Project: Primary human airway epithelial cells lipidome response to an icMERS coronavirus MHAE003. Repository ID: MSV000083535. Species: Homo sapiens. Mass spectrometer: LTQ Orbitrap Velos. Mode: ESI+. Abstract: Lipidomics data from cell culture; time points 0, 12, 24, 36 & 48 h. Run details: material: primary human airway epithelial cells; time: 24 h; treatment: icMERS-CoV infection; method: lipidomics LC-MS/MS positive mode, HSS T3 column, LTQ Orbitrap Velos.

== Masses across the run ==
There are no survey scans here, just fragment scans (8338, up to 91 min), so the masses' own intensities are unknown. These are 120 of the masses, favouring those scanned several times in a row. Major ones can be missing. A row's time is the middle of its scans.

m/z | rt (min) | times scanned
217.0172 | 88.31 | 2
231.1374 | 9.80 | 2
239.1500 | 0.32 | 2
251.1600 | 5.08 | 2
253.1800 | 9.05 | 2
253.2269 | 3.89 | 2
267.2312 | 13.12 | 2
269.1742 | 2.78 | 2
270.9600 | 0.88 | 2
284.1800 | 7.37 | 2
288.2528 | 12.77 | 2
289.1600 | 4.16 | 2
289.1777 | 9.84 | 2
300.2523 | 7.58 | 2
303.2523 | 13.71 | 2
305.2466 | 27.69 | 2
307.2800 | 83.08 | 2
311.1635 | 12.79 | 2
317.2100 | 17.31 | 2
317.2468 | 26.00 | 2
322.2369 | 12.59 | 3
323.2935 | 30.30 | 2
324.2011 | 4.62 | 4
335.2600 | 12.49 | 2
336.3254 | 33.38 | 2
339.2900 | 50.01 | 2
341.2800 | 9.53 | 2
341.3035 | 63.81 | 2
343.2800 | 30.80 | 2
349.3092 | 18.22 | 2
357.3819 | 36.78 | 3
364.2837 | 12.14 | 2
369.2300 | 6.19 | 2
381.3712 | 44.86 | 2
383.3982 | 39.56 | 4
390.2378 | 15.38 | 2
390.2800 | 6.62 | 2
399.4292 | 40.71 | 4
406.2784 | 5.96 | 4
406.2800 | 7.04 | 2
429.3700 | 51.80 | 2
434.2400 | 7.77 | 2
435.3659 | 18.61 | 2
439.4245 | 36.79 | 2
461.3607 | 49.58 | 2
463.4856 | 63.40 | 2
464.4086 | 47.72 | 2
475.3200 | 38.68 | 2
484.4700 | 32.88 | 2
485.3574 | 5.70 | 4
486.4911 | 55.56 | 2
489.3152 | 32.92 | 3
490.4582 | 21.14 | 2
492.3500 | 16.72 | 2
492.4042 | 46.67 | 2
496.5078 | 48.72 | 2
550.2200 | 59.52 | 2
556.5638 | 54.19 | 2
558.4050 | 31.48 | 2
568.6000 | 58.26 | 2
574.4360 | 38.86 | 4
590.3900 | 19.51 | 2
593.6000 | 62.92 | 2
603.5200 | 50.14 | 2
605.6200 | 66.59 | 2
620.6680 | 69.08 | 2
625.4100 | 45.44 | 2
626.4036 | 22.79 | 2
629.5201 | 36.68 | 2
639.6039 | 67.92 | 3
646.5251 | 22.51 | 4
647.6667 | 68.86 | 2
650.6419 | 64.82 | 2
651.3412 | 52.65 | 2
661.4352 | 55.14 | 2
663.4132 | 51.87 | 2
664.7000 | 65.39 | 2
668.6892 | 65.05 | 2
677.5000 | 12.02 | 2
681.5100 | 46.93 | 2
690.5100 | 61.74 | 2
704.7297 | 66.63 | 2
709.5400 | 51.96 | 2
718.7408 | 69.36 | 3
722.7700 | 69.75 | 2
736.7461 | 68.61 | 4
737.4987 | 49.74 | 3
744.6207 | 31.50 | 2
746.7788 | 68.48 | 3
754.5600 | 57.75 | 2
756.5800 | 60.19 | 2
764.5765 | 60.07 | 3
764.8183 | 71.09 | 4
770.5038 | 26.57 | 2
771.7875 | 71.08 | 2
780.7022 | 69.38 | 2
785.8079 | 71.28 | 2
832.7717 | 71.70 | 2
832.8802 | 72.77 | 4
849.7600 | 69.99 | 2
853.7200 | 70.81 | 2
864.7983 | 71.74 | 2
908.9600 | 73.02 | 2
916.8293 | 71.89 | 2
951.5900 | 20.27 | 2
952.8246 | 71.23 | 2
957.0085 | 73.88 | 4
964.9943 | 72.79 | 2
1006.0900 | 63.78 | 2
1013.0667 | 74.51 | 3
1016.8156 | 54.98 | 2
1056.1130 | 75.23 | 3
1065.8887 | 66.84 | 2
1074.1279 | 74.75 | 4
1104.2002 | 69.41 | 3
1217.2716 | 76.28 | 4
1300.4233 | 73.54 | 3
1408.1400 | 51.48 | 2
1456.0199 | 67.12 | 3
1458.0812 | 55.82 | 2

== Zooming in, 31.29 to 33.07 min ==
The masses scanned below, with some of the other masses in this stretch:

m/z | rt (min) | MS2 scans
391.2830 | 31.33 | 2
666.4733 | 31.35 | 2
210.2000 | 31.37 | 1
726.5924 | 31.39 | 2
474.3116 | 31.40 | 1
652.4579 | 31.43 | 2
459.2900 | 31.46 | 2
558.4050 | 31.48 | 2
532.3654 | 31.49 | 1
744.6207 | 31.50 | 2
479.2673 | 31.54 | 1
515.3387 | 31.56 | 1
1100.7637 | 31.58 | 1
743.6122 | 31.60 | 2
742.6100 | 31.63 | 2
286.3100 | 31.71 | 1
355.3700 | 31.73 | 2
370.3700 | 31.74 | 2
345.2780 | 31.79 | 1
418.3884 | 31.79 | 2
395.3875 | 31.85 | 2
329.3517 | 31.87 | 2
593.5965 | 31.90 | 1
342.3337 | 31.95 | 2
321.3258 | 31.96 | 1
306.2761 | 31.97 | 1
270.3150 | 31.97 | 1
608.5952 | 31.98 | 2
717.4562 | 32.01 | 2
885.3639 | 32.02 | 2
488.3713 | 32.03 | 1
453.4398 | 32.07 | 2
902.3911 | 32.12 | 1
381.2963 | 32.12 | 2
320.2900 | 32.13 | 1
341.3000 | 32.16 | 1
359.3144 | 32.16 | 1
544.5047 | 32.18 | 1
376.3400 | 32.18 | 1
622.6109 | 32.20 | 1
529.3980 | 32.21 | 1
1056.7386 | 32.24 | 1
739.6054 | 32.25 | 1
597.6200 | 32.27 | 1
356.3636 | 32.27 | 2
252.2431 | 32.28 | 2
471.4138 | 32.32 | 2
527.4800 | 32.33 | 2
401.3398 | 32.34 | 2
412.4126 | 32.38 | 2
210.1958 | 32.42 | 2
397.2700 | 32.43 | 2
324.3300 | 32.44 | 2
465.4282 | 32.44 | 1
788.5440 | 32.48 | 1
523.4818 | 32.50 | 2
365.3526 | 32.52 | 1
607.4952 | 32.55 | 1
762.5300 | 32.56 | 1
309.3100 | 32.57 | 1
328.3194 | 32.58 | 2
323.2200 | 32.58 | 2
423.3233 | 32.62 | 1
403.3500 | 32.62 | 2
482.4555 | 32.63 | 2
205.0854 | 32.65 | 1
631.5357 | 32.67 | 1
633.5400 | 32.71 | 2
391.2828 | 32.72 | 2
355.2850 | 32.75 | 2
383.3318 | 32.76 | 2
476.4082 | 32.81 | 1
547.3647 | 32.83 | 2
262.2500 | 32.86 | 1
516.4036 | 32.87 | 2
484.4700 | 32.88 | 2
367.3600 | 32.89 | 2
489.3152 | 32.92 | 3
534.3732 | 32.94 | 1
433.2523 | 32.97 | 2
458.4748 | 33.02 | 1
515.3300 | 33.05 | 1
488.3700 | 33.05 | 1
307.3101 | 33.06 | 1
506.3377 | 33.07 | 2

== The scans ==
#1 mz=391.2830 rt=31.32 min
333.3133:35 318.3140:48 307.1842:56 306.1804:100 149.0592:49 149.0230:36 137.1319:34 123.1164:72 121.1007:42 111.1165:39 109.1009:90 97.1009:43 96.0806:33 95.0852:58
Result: Ion C22H40NaO4+, likely [M+Na]+ of C22H40O4; structure open.
Peak assignments:
149.0592 = C9H9O2+
137.1319 = C10H17+
123.1164 = C9H15+
121.1007 = C9H13+
111.1165 = C8H15+
109.1009 = C8H13+
97.1009 = C7H13+
95.0852 = C7H11+

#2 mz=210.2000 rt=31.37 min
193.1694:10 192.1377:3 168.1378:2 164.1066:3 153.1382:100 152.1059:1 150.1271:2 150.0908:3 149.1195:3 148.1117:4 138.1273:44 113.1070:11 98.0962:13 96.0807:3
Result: No confident formula. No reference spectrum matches.

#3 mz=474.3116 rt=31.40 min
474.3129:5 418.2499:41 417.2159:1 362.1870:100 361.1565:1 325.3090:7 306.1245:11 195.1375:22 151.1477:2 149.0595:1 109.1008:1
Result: Mass differences fit C4H8 to 418.2499. Ranked ion formulas (unconfirmed): C28H45NO3P+ 0.10. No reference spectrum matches.

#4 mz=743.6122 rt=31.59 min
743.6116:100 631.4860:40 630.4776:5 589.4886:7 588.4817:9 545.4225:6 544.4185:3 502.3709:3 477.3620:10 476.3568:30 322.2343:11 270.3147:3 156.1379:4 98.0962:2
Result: Ranked ion formulas (unconfirmed): C42H83N2O8+ 0.25. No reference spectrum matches.

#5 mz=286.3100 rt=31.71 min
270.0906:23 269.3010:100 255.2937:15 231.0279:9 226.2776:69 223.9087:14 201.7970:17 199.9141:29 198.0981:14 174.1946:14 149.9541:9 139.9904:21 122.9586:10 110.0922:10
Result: Tentative composition C18H40NO+. This scan alone may not settle the call. Much of the strong signal is not assigned to this ion.

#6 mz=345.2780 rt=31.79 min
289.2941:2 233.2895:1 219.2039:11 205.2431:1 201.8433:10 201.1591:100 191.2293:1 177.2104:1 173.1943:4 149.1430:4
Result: The ion is C23H37O2+. This scan alone may not settle the call. Much of the strong signal is not assigned to this ion.

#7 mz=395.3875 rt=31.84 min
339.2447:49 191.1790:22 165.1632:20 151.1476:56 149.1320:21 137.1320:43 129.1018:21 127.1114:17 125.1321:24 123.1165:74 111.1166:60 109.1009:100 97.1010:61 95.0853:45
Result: Best formula C26H50O2 as [M+H]+; not identified further.
Peak assignments:
191.1790 = C14H23+
165.1632 = C12H21+
151.1476 = C11H19+
149.1320 = C11H17+
137.1320 = C10H17+
127.1114 = C8H15O+
125.1321 = C9H17+
123.1165 = C9H15+
111.1166 = C8H15+
109.1009 = C8H13+
97.1010 = C7H13+
95.0853 = C7H11+

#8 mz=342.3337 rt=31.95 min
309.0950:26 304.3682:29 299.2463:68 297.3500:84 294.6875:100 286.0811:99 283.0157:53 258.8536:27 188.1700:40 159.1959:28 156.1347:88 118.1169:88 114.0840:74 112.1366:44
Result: Tentative composition C21H44NO2+. This scan alone may not settle the call. Much of the strong signal is not assigned to this ion.

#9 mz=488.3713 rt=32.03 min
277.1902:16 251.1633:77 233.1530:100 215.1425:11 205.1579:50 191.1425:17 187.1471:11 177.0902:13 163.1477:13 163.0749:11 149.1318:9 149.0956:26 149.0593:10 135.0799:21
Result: Ion C30H50NO4+, likely [M+NH4]+ of C30H46O4; structure open.
Peak assignments:
251.1633 = C15H23O3+
233.1530 = C15H21O2+
215.1425 = C15H19O+
205.1579 = C14H21O+
191.1425 = C13H19O+
187.1471 = C14H19+
177.0902 = C11H13O2+
163.1477 = C12H19+
163.0749 = C10H11O2+
149.1318 = C11H17+
149.0956 = C10H13O+
149.0593 = C9H9O2+
135.0799 = C9H11O+

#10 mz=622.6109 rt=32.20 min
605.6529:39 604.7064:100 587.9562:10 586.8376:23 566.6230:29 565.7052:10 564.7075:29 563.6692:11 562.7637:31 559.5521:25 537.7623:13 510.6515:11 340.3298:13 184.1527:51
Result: Tentative composition C40H80NO3+. Much of the strong signal is not assigned to this ion.

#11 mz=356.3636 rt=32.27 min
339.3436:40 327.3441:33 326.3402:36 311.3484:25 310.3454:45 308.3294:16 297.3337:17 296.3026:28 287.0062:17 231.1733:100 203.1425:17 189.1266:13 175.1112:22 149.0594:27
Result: No confident formula. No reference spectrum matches.

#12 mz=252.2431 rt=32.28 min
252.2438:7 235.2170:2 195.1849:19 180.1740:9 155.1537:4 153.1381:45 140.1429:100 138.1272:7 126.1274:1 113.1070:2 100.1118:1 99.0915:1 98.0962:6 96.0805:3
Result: Ion C15H30N3+, likely [M+H]+ of C15H29N3; structure open.
Peak assignments:
252.2438 = C15H30N3+ (precursor)
195.1849 = C12H23N2+ loss of C3H7N
180.1740 = C12H22N+ loss of C3H8N2
155.1537 = C9H19N2+ loss of C6H11N
153.1381 = C9H17N2+ loss of C6H13N
140.1429 = C9H18N+
138.1272 = C9H16N+
98.0962 = C6H12N+

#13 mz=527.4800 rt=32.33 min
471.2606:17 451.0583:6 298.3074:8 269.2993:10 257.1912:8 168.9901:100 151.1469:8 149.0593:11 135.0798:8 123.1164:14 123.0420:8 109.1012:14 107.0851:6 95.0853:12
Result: Small ions: 123.1164 C9H15+, 109.1012 C8H13+, 107.0851 C8H11+, 95.0853 C7H11+. No confident formula. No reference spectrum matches.

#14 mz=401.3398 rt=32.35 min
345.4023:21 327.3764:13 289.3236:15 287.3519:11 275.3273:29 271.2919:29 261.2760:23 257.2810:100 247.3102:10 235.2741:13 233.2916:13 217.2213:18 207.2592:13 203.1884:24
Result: Tentative composition C27H45O2+. Much of the strong signal is not assigned to this ion.

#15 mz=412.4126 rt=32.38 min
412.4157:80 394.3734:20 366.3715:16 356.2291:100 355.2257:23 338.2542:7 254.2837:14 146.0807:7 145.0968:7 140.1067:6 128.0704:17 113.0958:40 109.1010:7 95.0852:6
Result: Tentative composition C26H54NO2+.

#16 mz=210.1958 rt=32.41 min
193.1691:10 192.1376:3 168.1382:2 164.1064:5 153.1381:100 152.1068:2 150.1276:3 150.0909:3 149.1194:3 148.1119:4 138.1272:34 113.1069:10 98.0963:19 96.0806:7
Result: Ion C12H24N3+, likely [M+H]+ of C12H23N3; structure open.
Peak assignments:
193.1691 = C12H21N2+ loss of NH3
153.1381 = C9H17N2+ loss of C3H7N
138.1272 = C9H16N+ loss of C3H8N2
113.1069 = C6H13N2+ loss of C6H11N
98.0963 = C6H12N+
96.0806 = C6H10N+

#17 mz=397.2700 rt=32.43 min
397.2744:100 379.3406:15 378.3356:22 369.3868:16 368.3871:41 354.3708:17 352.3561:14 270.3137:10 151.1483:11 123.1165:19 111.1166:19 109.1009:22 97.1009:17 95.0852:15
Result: Small ions: 151.1483 C11H19+, 123.1165 C9H15+, 111.1166 C8H15+, 109.1009 C8H13+, 97.1009 C7H13+, 95.0852 C7H11+. No confident formula. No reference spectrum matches.

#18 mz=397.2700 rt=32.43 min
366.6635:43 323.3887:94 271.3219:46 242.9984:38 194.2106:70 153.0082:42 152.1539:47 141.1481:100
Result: Tentative composition C21H42KO4+. Much of the strong signal is not assigned to this ion.

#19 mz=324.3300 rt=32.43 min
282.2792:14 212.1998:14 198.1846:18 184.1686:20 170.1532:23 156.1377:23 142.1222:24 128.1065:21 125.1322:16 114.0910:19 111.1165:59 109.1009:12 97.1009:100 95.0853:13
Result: Small ions: 111.1165 C8H15+, 109.1009 C8H13+, 97.1009 C7H13+, 95.0853 C7H11+. No confident formula. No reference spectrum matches.

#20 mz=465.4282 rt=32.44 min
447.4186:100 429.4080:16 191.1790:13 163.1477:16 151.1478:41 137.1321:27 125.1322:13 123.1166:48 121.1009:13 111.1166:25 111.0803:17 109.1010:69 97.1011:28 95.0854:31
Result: The ion is C30H57O3+.
Peak assignments:
447.4186 = C30H55O2+ loss of H2O
429.4080 = C30H53O+ loss of 2 H2O
191.1790 = C14H23+
163.1477 = C12H19+
151.1478 = C11H19+
137.1321 = C10H17+
125.1322 = C9H17+
123.1166 = C9H15+
121.1009 = C9H13+
111.1166 = C8H15+
111.0803 = C7H11O+
109.1010 = C8H13+
97.1011 = C7H13+
95.0854 = C7H11+

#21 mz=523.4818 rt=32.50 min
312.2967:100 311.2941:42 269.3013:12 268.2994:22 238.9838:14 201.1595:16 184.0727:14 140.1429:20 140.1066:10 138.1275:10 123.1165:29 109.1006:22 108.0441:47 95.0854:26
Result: Small ions: 140.1429 C9H18N+, 138.1275 C9H16N+, 123.1165 C9H15+, 109.1006 C8H13+, 95.0854 C7H11+. No confident formula. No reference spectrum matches.

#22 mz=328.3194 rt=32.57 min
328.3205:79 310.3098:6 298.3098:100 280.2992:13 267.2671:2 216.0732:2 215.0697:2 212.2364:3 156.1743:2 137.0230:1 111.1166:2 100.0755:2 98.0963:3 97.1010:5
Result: Ion C20H42NO2+, likely [M+H]+ of C20H41NO2; structure open.
Structure candidates for C20H41NO2 [M+H]+, most likely first:
NAE 18:0, CCCCCCCCCCCCCCCCCC(=O)NCCO: 0.24
N,N-Dimethylsphingosine, CCCCCCCCCCCCCC=CC(O)C(CO)N(C)C: 0.03
not listed: 0.73
Peak assignments:
328.3205 = C20H42NO2+ (precursor)
310.3098 = C20H40NO+ loss of H2O
298.3098 = C19H40NO+ loss of CH2O
280.2992 = C19H38N+ loss of CH4O2
97.1010 = C7H13+

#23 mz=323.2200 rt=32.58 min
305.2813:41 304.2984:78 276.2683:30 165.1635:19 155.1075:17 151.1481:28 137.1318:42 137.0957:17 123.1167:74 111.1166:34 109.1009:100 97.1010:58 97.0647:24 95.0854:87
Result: Small ions: 165.1635 C12H21+, 151.1481 C11H19+, 137.1318 C10H17+, 123.1167 C9H15+, 111.1166 C8H15+, 109.1009 C8H13+, 97.1010 C7H13+, 95.0854 C7H11+. No confident formula. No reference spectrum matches.

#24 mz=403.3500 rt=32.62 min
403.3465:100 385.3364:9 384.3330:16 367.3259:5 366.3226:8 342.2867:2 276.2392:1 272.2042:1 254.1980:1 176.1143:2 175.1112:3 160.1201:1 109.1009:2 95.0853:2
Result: Small ions: 109.1009 C8H13+, 95.0853 C7H11+. No confident formula. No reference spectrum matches.

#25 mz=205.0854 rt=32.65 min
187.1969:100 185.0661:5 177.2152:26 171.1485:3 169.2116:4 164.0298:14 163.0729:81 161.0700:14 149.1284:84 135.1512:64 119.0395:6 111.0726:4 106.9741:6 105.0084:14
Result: Tentative composition C12H13O3+. This scan alone may not settle the call. Much of the strong signal is not assigned to this ion.

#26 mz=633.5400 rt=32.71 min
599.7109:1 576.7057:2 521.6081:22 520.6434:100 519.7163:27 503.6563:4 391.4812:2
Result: Reads as inorganic or metal-containing ion.

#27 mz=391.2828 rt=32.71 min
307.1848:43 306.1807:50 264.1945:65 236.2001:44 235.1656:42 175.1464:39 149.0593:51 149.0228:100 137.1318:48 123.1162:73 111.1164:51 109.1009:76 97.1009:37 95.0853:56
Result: Ion C24H39O4+, likely [M+H]+ of C24H38O4; structure open.
Peak assignments:
306.1807 = C18H26O4+•
175.1464 = C13H19+
149.0593 = C9H9O2+
149.0228 = C8H5O3+
137.1318 = C10H17+
123.1162 = C9H15+
111.1164 = C8H15+
109.1009 = C8H13+
97.1009 = C7H13+
95.0853 = C7H11+

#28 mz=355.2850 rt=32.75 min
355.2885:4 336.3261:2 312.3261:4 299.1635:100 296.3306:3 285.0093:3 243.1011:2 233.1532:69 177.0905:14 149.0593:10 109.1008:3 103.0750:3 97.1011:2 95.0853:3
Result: Tentative composition C21H39O4+. This scan alone may not settle the call.

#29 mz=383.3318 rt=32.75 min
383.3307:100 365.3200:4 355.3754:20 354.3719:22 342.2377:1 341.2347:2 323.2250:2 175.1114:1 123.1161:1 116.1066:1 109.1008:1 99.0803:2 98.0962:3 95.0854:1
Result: Tentative composition C27H43O+. This scan alone may not settle the call.

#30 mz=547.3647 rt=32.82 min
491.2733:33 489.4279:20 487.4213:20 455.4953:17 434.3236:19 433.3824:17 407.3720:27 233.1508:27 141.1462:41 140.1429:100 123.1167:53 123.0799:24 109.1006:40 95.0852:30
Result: Small ions: 140.1429 C9H18N+, 123.1167 C9H15+, 109.1006 C8H13+, 95.0852 C7H11+. No confident formula. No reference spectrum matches.

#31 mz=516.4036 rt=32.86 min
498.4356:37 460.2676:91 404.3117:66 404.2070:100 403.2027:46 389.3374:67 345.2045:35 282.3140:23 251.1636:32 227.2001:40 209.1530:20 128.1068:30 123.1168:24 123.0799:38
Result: Small ions: 123.1168 C9H15+. No confident formula. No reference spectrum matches.

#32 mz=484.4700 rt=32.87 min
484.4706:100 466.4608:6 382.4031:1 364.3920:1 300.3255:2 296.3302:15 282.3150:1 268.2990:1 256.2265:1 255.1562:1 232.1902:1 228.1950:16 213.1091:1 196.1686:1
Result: Ion C30H62NO3+, likely [M+H]+ of C30H61NO3; structure open. Likely class: Fatty Acyls.
Structure candidates for C30H61NO3 [M+H]+, most likely first:
CCCCCCCCCCCCCCCCCC[N+](C)([O-])CCCCCCCCCCC(=O)O (in silico): 0.10
9-carboxynonyl-(2-hydroxyoctadecyl)-dimethylazanium, CCCCCCCCCCCCCCCCC(O)C[N+](C)(C)CCCCCCCCCC(=O)[O-]: 0.04
not listed: 0.86
Peak assignments:
484.4706 = C30H62NO3+ (precursor)
466.4608 = C30H60NO2+ loss of H2O
382.4031 = C25H52NO+
300.3255 = C19H42NO+
296.3302 = C20H42N+
268.2990 = C18H38N+
256.2265 = C15H30NO2+
228.1950 = C13H26NO2+
196.1686 = C12H22NO+

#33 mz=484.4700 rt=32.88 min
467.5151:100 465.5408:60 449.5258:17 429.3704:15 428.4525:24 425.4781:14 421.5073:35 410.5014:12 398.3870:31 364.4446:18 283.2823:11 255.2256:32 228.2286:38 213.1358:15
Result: Tentative composition C30H62NO3+. This scan alone may not settle the call.

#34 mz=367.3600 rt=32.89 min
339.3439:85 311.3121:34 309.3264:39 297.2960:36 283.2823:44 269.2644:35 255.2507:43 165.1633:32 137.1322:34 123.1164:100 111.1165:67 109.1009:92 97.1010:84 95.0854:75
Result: Small ions: 165.1633 C12H21+, 137.1322 C10H17+, 123.1164 C9H15+, 111.1165 C8H15+, 109.1009 C8H13+, 97.1010 C7H13+, 95.0854 C7H11+. No confident formula. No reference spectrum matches.

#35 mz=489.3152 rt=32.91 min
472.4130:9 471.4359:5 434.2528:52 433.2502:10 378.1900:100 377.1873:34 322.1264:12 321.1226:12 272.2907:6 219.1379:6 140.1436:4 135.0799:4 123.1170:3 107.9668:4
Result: Tentative composition C29H46O4P+. This scan alone may not settle the call.

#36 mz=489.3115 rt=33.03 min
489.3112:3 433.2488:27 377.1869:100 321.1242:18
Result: Ion C29H46O4P+, likely [M+H]+ of C29H45O4P; structure open.
Structure candidates for C29H45O4P [M+H]+, most likely first:
bis(2,4-ditert-butylphenyl) methyl phosphate, COP(=O)(Oc1ccc(C(C)(C)C)cc1C(C)(C)C)Oc1ccc(C(C)(C)C)cc1C(C)(C)C: 0.20
not listed: 0.80
Peak assignments:
489.3112 = C29H46O4P+ (precursor)
433.2488 = C25H38O4P+ loss of C4H8
377.1869 = C21H30O4P+
321.1242 = C17H22O4P+

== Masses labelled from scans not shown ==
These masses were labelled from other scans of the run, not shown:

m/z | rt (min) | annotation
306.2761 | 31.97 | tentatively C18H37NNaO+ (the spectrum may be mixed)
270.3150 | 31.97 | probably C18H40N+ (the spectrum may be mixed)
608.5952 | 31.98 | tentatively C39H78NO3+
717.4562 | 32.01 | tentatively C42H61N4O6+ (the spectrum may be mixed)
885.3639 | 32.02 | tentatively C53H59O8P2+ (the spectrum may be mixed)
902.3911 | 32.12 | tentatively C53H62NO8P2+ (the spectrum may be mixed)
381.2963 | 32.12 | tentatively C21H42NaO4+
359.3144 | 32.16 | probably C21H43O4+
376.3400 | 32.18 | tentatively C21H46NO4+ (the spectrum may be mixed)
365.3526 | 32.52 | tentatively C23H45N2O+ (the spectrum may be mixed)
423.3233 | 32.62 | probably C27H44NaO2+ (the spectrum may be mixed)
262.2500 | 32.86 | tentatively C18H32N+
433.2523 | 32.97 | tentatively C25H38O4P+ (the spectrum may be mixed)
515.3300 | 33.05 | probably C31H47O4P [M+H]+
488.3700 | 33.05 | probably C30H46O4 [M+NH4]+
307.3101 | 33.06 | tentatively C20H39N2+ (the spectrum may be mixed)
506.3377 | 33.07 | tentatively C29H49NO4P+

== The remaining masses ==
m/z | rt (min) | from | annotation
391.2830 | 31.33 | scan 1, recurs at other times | probably C22H40O4 [M+Na]+ (perhaps background, or a peak's tail)
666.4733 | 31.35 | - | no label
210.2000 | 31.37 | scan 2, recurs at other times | no label (perhaps background, or a peak's tail)
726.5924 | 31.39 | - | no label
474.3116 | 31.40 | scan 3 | no label
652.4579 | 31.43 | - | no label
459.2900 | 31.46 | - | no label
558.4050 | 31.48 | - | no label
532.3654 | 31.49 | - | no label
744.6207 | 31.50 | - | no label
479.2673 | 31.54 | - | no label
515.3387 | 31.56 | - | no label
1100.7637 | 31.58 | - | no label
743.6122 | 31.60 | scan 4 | no label
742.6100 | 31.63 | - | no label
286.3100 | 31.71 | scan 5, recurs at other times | tentatively C18H40NO+ (the spectrum may be mixed) (perhaps background, or a peak's tail)
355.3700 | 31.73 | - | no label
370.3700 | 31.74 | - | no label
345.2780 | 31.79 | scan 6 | probably C23H37O2+ (the spectrum may be mixed)
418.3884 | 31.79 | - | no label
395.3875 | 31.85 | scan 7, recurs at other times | probably C26H50O2 [M+H]+ (perhaps background, or a peak's tail)
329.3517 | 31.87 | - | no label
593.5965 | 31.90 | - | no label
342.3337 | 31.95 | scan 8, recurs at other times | tentatively C21H44NO2+ (the spectrum may be mixed) (perhaps background, or a peak's tail)
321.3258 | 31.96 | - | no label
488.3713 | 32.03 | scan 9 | probably C30H46O4 [M+NH4]+
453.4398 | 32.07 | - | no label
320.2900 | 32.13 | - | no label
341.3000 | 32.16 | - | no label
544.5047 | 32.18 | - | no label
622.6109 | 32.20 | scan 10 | tentatively C40H80NO3+ (the spectrum may be mixed)
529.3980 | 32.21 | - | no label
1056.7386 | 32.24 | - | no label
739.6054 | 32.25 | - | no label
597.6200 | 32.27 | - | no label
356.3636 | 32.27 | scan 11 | no label
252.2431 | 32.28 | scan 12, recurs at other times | probably C15H29N3 [M+H]+ (perhaps background, or a peak's tail)
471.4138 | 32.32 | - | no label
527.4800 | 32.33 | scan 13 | no label
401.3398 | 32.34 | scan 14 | tentatively C27H45O2+ (the spectrum may be mixed)
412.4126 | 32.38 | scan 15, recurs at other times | tentatively C26H54NO2+ (perhaps background, or a peak's tail)
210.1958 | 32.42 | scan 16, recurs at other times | probably C12H23N3 [M+H]+ (perhaps background, or a peak's tail)
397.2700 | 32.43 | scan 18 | tentatively C21H42KO4+ (the spectrum may be mixed)
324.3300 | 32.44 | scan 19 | no label
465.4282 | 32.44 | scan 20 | C30H57O3+
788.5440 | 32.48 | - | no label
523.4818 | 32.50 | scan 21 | no label
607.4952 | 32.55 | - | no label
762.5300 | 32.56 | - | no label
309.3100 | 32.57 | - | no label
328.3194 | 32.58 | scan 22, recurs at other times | probably C20H41NO2 [M+H]+ (perhaps background, or a peak's tail)
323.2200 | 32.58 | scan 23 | no label
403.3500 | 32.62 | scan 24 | no label
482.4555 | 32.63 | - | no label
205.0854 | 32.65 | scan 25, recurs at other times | tentatively C12H13O3+ (the spectrum may be mixed) (perhaps background, or a peak's tail)
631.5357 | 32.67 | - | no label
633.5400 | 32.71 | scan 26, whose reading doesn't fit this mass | no label
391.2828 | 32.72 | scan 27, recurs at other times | probably C24H38O4 [M+H]+ (perhaps background, or a peak's tail)
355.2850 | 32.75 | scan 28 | tentatively C21H39O4+
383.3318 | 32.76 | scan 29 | tentatively C27H43O+
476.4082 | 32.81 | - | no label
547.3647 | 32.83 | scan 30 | no label
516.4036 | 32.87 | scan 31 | no label
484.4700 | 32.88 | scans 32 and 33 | probably C30H61NO3 [M+H]+
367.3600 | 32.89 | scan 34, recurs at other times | no label (perhaps background, or a peak's tail)
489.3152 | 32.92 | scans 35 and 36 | probably C29H45O4P [M+H]+
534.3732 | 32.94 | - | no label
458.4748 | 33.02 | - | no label